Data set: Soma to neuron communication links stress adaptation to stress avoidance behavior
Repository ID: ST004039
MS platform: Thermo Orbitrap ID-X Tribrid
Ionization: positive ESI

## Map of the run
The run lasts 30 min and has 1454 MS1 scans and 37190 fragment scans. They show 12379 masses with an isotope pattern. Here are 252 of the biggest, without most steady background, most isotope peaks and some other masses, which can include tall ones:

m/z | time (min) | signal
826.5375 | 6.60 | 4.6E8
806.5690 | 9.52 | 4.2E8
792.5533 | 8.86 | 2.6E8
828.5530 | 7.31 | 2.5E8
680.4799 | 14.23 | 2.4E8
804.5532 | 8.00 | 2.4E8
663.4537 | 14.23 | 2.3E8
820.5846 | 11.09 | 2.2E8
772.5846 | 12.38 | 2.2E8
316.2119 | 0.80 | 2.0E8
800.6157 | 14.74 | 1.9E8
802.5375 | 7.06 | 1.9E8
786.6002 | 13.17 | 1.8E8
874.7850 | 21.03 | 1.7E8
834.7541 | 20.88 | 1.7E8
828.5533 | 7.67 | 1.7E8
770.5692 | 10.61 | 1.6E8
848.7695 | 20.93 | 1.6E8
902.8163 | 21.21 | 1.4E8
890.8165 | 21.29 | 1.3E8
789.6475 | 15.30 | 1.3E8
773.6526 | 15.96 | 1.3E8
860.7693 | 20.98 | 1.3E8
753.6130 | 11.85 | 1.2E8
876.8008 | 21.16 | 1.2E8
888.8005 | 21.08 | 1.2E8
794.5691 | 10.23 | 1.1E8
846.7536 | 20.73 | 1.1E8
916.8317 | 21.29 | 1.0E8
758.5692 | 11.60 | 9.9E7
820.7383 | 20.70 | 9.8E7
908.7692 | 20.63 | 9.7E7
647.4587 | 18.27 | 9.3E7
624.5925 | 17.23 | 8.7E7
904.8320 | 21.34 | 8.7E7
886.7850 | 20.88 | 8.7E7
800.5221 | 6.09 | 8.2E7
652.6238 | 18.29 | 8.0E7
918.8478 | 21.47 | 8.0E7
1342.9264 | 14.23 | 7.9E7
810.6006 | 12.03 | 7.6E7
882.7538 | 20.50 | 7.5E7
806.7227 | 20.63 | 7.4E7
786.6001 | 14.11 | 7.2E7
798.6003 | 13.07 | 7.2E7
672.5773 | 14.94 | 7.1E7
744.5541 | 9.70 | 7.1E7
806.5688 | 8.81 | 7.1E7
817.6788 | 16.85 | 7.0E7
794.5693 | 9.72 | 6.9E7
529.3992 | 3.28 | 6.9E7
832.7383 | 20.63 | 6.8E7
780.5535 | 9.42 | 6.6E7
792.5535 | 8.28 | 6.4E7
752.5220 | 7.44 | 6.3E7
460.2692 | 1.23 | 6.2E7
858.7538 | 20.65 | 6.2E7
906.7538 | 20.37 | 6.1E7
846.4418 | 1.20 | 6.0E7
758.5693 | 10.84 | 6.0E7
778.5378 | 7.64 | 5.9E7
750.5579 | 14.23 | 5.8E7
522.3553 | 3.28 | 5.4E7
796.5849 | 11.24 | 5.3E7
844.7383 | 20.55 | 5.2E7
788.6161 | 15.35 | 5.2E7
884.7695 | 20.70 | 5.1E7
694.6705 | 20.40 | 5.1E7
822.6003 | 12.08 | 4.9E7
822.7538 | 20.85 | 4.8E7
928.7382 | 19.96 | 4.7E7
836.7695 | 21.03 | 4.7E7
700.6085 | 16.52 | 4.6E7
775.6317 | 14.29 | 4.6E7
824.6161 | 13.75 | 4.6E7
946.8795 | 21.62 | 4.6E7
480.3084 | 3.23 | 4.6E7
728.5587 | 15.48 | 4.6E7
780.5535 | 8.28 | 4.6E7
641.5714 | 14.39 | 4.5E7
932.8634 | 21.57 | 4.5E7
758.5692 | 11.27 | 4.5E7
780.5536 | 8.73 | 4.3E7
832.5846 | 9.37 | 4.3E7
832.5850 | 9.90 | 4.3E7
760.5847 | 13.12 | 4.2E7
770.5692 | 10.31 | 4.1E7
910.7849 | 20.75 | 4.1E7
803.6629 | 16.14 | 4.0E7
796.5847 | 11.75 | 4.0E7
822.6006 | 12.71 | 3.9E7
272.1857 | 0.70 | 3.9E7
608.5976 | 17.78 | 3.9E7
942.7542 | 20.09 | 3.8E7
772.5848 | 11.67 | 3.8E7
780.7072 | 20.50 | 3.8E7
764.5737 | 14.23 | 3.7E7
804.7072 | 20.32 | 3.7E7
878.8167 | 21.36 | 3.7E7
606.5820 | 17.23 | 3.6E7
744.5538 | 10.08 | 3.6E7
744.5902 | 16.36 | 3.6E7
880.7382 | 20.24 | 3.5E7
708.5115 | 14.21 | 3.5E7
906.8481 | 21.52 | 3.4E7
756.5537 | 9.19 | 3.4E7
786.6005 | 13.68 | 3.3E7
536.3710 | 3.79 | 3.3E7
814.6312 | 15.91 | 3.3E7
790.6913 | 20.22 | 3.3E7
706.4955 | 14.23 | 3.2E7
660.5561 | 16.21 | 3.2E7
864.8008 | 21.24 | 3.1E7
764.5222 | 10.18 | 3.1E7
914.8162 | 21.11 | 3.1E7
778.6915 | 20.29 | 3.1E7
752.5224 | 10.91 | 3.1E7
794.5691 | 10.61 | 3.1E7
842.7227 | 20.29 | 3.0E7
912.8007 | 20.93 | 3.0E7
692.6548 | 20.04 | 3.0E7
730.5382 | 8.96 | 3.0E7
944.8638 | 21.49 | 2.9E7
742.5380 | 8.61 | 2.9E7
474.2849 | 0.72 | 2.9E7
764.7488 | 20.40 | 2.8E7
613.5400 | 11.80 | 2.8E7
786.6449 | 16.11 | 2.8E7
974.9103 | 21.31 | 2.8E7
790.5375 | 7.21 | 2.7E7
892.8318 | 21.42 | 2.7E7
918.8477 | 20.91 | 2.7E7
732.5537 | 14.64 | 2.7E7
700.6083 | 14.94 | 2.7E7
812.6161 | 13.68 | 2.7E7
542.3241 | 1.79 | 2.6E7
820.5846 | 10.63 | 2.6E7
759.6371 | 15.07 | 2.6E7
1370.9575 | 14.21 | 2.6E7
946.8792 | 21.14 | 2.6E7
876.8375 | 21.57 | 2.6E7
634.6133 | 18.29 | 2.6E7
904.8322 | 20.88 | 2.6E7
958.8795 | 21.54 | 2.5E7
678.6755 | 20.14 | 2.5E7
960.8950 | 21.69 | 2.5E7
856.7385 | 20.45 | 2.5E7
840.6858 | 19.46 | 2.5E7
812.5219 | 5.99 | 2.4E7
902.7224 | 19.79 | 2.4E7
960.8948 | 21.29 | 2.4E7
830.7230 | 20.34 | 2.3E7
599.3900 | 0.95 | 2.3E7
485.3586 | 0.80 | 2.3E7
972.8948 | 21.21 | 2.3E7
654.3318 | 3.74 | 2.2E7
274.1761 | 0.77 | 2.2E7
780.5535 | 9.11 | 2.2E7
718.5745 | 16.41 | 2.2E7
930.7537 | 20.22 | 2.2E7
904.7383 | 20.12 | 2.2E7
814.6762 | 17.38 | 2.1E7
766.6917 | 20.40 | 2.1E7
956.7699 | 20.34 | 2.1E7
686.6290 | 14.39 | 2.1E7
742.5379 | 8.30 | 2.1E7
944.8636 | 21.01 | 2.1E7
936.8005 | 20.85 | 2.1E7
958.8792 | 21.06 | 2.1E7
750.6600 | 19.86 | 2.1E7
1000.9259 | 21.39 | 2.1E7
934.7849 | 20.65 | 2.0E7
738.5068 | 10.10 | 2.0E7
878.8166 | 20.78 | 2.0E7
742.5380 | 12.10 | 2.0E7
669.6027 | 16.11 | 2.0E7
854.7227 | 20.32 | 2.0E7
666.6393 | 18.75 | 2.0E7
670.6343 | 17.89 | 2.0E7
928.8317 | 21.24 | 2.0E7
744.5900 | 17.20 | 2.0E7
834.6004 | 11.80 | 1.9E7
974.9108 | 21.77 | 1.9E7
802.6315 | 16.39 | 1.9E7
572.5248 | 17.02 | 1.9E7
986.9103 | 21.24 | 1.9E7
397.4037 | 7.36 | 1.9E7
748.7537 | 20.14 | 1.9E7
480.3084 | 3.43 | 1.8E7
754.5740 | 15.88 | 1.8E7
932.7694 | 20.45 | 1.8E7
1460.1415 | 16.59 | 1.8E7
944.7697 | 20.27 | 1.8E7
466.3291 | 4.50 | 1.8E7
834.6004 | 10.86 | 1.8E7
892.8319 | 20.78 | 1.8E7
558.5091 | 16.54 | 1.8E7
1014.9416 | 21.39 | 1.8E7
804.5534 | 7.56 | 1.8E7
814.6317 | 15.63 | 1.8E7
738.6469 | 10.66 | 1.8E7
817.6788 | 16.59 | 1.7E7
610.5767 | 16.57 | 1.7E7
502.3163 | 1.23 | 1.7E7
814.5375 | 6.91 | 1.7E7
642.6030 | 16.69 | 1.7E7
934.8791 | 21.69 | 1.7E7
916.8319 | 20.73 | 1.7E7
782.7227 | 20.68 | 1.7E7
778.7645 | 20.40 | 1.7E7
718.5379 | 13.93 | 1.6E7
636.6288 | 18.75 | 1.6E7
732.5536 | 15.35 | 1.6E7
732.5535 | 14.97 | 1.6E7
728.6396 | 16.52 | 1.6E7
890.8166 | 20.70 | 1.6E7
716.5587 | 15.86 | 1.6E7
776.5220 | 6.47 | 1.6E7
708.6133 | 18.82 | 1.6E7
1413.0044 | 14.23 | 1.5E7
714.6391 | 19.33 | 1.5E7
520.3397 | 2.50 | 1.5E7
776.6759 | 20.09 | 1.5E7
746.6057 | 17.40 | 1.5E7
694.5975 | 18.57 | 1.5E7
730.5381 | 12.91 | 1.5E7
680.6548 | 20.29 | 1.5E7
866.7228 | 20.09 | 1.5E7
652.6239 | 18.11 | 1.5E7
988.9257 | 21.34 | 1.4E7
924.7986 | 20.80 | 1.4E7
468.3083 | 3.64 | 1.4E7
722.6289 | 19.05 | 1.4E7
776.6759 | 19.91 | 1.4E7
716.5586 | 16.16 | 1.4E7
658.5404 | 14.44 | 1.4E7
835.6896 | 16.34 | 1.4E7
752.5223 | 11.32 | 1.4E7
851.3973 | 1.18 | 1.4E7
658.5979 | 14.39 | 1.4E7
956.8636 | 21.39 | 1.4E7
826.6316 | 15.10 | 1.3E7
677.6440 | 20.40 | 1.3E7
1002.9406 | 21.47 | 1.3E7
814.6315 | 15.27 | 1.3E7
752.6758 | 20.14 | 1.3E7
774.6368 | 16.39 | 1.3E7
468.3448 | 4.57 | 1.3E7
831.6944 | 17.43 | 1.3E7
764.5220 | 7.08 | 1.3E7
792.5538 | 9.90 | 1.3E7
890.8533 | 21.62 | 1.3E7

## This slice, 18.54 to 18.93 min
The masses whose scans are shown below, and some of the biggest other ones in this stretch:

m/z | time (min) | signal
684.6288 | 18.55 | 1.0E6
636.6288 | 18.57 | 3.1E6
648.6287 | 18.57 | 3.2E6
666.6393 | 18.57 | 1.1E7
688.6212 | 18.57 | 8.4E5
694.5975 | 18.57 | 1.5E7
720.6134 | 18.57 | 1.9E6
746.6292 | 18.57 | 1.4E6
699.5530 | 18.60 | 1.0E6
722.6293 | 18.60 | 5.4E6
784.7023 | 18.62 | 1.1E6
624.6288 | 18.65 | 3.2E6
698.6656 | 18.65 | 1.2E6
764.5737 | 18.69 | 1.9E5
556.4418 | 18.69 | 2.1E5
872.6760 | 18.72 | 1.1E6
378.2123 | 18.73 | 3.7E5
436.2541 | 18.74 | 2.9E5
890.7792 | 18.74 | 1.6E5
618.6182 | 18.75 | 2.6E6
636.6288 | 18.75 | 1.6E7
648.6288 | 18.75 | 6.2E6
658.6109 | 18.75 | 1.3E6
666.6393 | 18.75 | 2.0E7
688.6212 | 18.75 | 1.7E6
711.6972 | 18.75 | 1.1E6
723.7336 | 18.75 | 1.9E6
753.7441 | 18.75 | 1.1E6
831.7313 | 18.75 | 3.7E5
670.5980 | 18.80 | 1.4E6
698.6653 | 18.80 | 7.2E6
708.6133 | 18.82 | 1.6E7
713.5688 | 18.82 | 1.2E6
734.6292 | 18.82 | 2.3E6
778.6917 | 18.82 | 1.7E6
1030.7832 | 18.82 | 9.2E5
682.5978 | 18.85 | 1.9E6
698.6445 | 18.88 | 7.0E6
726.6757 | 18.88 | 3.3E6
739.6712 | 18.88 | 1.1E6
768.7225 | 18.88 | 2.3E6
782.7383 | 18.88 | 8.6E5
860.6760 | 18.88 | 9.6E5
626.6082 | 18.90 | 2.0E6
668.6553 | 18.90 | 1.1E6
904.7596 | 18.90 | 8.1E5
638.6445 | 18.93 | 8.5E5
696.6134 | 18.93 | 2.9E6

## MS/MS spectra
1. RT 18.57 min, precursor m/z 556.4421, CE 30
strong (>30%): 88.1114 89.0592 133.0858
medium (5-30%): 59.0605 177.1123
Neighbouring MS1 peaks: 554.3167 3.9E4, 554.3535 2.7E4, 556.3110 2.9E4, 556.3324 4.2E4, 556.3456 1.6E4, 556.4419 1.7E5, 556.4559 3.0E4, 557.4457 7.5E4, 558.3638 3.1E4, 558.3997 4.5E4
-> Ion formula C28H62NO9+; adduct and structure open. Estimated probability 0.97.
Annotated peaks:
  89.0592 = C4H9O2+
  133.0858 = C6H13O3+
  177.1123 = C8H17O4+

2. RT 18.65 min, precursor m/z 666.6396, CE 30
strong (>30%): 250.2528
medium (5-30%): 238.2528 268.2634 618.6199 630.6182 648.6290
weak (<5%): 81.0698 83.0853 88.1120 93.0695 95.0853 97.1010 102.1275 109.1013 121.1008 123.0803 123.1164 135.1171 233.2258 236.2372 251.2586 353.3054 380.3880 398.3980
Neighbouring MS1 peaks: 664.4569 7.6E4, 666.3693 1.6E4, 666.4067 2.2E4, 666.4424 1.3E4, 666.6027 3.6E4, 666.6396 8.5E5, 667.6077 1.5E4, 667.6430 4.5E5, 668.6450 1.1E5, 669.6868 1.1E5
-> Probably Cer 42:1;O3, C42H83NO4, as [M+H]+. Estimated probability 0.88.
Annotated peaks:
  238.2528 = C16H32N+
  250.2528 = C17H32N+
  268.2634 = C17H34NO+
  630.6182 = C42H80NO2+ (loss of 2 H2O)
  648.6290 = C42H82NO3+ (loss of H2O)

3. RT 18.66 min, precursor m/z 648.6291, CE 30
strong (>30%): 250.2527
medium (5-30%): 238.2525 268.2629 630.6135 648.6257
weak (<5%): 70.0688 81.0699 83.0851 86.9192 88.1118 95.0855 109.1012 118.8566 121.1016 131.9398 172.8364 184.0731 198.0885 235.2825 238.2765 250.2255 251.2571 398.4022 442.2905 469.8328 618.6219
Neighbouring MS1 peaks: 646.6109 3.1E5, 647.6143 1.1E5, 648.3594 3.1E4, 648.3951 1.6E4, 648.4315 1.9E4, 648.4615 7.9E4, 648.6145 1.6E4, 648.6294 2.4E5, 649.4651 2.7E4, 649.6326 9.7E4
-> Appears at about the same time as scan 2, and together they fit one molecule, C42H83NO4, as [M+H]+ there and [M+H-H2O]+ here. That would make the ion C42H82NO3+.
Annotated peaks:
  238.2525 = C16H32N+
  250.2527 = C17H32N+
  268.2629 = C17H34NO+
  648.6257 = C42H82NO3+ (precursor)

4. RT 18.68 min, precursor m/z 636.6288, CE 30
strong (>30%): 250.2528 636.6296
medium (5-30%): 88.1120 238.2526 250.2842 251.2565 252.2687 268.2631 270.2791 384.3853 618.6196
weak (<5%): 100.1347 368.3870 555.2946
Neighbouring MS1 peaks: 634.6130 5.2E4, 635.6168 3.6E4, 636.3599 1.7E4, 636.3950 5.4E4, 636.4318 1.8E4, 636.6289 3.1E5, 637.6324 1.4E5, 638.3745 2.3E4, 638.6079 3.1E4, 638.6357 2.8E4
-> Ion formula C41H82NO3+; adduct and structure open. Estimated probability 1.00.
Annotated peaks:
  88.1120 = C5H14N+
  238.2526 = C16H32N+
  250.2528 = C17H32N+
  252.2687 = C17H34N+
  268.2631 = C17H34NO+
  270.2791 = C17H36NO+
  368.3870 = C24H50NO+
  636.6296 = C41H82NO3+ (precursor)

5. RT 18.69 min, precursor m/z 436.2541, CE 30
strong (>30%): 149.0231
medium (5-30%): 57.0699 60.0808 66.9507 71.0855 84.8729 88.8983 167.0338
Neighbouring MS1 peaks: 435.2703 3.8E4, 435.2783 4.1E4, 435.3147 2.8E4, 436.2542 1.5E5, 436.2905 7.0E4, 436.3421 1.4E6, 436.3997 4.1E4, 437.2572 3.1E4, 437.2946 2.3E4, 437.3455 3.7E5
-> Small ions: 71.0855 C5H11+, 60.0808 C3H10N+, 57.0699 C4H9+. The spectrum may be mixed.

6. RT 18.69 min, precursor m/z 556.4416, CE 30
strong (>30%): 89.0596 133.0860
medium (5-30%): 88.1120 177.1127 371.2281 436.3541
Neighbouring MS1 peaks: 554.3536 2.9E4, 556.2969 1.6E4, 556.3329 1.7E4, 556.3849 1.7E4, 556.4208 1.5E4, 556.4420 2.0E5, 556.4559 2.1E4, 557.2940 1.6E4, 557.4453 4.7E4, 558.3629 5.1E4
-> Ion formula C28H62NO9+; adduct and structure open. Estimated probability 1.00.
Annotated peaks:
  89.0596 = C4H9O2+
  133.0860 = C6H13O3+
  177.1127 = C8H17O4+
  436.3541 = C27H48O4+•

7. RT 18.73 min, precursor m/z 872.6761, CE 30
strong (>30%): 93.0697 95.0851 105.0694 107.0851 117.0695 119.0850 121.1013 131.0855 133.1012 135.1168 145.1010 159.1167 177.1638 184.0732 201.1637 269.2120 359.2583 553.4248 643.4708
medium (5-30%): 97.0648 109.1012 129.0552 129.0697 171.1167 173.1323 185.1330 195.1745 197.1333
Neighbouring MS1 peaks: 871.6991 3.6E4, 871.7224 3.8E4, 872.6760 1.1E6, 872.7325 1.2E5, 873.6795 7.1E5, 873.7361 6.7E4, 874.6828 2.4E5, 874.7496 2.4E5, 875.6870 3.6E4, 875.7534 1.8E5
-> triacylglycerol; TG 53:11; C56H86O6; [M+NH4]+. Sum composition; the individual chains are not resolved.
Annotated peaks:
  93.0697 = C7H9+
  95.0851 = C7H11+
  97.0648 = C6H9O+
  105.0694 = C8H9+
  107.0851 = C8H11+
  109.1012 = C8H13+
  117.0695 = C9H9+
  119.0850 = C9H11+
  121.1013 = C9H13+
  129.0552 = C6H9O3+
  129.0697 = C10H9+
  131.0855 = C10H11+
  133.1012 = C10H13+
  135.1168 = C10H15+
  145.1010 = C11H13+
  159.1167 = C12H15+
  171.1167 = C13H15+
  173.1323 = C13H17+
  177.1638 = C13H21+
  185.1330 = C14H17+
  195.1745 = C13H23O+
  201.1637 = C15H21+
  359.2583 = C23H35O3+
  553.4248 = C36H57O4+
  643.4708 = C43H63O4+

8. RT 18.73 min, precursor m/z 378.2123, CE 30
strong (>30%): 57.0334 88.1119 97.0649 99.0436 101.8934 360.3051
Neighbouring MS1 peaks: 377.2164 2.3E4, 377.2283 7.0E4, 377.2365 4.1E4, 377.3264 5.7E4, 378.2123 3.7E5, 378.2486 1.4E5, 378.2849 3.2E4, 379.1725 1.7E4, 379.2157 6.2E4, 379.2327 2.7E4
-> Tentative composition C17H32NO8+. A better scan would help confirm this. Estimated probability 0.85.
Annotated peaks:
  57.0334 = C3H5O+
  88.1119 = C5H14N+
  97.0649 = C6H9O+
  99.0436 = C5H7O2+

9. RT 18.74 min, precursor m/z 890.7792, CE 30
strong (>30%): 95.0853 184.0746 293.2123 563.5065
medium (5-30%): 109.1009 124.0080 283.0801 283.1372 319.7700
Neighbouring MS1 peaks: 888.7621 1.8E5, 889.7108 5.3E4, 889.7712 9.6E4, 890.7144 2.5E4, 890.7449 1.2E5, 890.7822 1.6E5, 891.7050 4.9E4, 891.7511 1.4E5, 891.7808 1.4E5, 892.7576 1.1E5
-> Small ions: 109.1009 C8H13+, 95.0853 C7H11+.

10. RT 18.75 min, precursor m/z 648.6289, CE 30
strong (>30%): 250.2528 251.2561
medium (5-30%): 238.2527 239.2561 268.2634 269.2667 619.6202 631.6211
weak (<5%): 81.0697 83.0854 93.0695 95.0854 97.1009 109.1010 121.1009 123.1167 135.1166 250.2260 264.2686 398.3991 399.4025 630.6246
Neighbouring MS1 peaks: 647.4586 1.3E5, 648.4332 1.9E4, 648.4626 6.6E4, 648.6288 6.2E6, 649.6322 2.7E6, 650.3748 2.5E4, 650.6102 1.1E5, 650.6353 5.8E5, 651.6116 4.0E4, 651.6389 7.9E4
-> Elutes with scan 2, and together they fit one molecule, C42H83NO4, as [M+H]+ there and [M+H-H2O]+ here. So this ion is probably C42H82NO3+.
Annotated peaks:
  238.2527 = C16H32N+
  250.2528 = C17H32N+
  268.2634 = C17H34NO+

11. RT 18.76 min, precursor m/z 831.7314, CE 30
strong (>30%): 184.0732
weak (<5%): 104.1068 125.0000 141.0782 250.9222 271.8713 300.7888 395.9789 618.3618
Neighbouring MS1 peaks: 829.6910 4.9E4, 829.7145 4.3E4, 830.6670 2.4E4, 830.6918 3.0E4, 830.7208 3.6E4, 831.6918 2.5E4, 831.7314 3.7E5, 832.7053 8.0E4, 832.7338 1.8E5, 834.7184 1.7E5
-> Level 3: SM 43:0;O2 | C48H99N2O6P | [M+H]+. Sum composition; the individual chains are not resolved.
Annotated peaks:
  184.0732 = C5H15NO4P+

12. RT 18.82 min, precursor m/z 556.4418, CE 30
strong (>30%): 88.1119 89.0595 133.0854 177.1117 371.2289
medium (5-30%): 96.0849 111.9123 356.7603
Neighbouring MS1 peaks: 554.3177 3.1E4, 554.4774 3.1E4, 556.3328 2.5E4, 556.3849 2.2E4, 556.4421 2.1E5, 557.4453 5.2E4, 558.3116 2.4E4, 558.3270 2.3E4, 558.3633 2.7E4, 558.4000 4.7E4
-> Ion formula C28H62NO9+; adduct and structure open. Estimated probability 1.00. Likely class: Organooxygen compounds.
Annotated peaks:
  89.0595 = C4H9O2+
  133.0854 = C6H13O3+
  177.1117 = C8H17O4+

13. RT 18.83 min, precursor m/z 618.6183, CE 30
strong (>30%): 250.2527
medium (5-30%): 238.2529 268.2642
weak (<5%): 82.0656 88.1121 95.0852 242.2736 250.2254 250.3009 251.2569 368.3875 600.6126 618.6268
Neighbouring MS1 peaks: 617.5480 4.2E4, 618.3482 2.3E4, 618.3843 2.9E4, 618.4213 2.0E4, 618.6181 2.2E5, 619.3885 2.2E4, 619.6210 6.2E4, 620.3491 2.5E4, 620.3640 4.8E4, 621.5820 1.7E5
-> Comes out with scan 4, and together they fit one molecule, C41H81NO3, as [M+H]+ there and [M+H-H2O]+ here. Lipid Cer 41:1;O2 (C41H81NO3, [M+H-H2O]+); chains and positions are not fixed. Estimated probability 0.97.
Annotated peaks:
  238.2529 = C16H32N+
  250.2527 = C17H32N+

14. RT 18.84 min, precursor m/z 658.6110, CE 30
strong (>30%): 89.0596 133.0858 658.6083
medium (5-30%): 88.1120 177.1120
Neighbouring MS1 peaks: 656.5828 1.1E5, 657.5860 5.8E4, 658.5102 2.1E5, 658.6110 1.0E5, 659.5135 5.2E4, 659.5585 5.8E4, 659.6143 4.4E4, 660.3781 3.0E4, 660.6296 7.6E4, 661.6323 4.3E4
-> Appears at about the same time as scan 4, and together they fit one molecule, C41H81NO3, as [M+H]+ there and [M+Na]+ here. Tentatively the lipid Cer 41:1;O2 (C41H81NO3, [M+Na]+). Estimated probability 0.58. The spectrum may be mixed.
Annotated peaks:
  88.1120 = C5H14N+
  658.6083 = C41H81NNaO3+ (precursor)

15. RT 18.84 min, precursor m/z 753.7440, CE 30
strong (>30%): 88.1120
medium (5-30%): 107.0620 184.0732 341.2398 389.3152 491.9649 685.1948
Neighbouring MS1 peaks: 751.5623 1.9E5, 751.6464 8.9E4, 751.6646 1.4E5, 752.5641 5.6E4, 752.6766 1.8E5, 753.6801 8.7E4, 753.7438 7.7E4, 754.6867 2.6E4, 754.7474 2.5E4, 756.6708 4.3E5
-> Small ions: 88.1120 C5H14N+. Tentative formulas, best first: C47H97N2O4+, score 0.31. The spectrum may be mixed.

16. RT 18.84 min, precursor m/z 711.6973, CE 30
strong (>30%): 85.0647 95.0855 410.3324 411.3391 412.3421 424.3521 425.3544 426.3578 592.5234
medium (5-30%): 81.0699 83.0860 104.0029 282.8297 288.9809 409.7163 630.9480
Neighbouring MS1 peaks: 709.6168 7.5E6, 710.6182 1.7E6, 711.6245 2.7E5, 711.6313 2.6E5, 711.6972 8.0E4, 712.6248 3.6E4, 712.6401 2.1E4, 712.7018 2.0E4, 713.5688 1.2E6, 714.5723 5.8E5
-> Tentative composition C44H91N2O4+. A better scan would help confirm this. Some main peaks are unassigned, so the spectrum may be mixed. The spectrum may be mixed.

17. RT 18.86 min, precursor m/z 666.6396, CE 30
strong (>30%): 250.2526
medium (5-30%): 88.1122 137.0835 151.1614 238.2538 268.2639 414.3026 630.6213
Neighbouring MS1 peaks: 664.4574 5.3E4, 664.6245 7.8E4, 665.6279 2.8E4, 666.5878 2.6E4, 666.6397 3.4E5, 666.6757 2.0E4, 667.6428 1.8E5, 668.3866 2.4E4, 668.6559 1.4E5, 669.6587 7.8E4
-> Probably Cer 42:1;O3, C42H83NO4, as [M+H]+. Estimated probability 0.85.
Annotated peaks:
  88.1122 = C5H14N+
  250.2526 = C17H32N+
  268.2639 = C17H34NO+

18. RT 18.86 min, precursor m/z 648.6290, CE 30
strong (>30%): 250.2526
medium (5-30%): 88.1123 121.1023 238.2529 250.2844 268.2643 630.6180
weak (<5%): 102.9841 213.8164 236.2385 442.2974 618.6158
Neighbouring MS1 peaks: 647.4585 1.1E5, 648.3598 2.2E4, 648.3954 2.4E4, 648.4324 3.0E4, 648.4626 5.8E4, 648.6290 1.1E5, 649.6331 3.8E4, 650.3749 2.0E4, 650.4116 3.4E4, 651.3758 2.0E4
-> This mass peaks at the same time as that of scan 2, and together they fit one molecule, C42H83NO4, as [M+H]+ there and [M+H-H2O]+ here. That would make the ion C42H82NO3+.
Annotated peaks:
  88.1123 = C5H14N+
  238.2529 = C16H32N+
  250.2526 = C17H32N+
  630.6180 = C42H80NO2+ (loss of H2O)

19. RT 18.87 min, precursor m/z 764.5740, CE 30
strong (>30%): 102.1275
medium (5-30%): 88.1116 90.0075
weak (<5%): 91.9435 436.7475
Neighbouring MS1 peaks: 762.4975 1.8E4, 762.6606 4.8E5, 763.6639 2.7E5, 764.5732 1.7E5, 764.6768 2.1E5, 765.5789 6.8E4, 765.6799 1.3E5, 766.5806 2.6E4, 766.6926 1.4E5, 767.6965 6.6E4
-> Small ions: 102.1275 C6H16N+, 88.1116 C5H14N+. The spectrum may be mixed.

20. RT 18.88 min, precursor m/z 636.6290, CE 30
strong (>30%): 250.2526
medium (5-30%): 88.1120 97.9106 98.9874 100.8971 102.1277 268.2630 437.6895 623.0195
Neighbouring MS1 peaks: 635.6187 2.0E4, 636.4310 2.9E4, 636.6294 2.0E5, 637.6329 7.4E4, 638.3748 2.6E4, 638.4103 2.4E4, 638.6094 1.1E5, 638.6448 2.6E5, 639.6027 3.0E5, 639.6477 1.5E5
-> Appears at about the same time as scan 13, and the two masses fit one molecule, C41H81NO3, as [M+H-H2O]+ there and [M+H]+ here. The ion is then C41H82NO3+.
Annotated peaks:
  88.1120 = C5H14N+
  102.1277 = C6H16N+
  250.2526 = C17H32N+
  268.2630 = C17H34NO+

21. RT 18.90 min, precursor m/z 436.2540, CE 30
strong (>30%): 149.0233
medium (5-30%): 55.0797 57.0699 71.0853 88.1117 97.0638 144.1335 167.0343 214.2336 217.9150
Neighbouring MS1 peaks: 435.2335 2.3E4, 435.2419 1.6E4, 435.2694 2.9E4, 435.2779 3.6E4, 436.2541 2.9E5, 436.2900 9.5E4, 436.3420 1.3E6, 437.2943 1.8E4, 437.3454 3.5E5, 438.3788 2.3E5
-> Small ions: 88.1117 C5H14N+, 71.0853 C5H11+, 57.0699 C4H9+. The spectrum may be mixed.

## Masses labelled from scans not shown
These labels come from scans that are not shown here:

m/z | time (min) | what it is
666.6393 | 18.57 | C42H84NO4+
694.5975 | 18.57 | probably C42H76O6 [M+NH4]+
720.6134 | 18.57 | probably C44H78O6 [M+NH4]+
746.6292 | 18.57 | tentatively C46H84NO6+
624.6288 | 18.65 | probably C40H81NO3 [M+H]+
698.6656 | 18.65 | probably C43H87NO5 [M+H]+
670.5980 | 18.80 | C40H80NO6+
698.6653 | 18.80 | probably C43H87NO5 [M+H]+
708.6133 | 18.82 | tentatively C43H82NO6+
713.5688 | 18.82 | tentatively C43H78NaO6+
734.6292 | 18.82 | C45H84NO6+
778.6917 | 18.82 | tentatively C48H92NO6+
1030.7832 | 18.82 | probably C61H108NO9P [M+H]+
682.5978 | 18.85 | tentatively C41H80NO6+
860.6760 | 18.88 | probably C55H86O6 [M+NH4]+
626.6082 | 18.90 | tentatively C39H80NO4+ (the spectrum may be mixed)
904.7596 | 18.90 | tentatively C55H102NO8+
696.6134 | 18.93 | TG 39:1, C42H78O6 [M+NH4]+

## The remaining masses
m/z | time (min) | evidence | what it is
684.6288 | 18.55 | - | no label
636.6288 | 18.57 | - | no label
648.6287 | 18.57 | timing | probably [M+H-H2O]+ of the molecule that gives 666.6393 (C42H83NO4)
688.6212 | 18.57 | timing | probably [M+Na]+ of the molecule that gives 666.6393 (C42H83NO4)
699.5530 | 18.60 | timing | probably [M+Na]+ of the molecule that gives 694.5975 (C42H76O6)
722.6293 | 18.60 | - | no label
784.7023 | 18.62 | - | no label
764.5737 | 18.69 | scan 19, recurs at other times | no label (perhaps background, or a peak's tail)
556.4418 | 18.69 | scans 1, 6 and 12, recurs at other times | C28H62NO9+ (perhaps background, or a peak's tail)
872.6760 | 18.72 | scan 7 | TG 53:11, C56H86O6 [M+NH4]+
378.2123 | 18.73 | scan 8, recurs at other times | tentatively C17H32NO8+ (perhaps background, or a peak's tail)
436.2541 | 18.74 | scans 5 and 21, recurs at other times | no label (perhaps background, or a peak's tail)
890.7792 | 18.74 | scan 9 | no label
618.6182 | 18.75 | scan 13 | Cer 41:1;O2, C41H81NO3 [M+H-H2O]+
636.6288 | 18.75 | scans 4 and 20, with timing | probably [M+H]+ of the molecule that gives 618.6182 (Cer 41:1;O2)
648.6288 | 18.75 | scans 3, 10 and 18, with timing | probably [M+H-H2O]+ of the molecule that gives 666.6393 (likely Cer 42:1;O3)
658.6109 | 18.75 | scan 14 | tentatively Cer 41:1;O2, C41H81NO3 [M+Na]+ (the spectrum may be mixed)
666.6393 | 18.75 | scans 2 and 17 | likely Cer 42:1;O3, C42H83NO4 [M+H]+
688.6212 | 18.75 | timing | probably [M+Na]+ of the molecule that gives 666.6393 (likely Cer 42:1;O3)
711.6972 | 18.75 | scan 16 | tentatively C44H91N2O4+ (the spectrum may be mixed)
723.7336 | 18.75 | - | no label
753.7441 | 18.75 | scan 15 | no label
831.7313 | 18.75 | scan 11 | SM 43:0;O2, C48H99N2O6P [M+H]+
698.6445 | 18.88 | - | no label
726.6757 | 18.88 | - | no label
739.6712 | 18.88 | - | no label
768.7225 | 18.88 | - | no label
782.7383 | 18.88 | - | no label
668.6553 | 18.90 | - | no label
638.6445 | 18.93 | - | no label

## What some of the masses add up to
- At 18.57 min, 2 masses probably come from one molecule, C42H76O6: 694.5975 [M+NH4]+ and 699.5530 [M+Na]+.
- At 18.57 min, 3 masses probably come from one molecule, C42H83NO4: 666.6393 [M+H]+, 688.6212 [M+Na]+ and 648.6287 [M+H-H2O]+.
- At 18.75 min, 3 masses probably come from one molecule, likely Cer 42:1;O3 (C42H83NO4): 666.6393 [M+H]+, 688.6212 [M+Na]+ and 648.6288 [M+H-H2O]+.
- At 18.75 min, 2 masses probably come from one molecule, Cer 41:1;O2 (C41H81NO3): 618.6182 [M+H-H2O]+ and 636.6288 [M+H]+.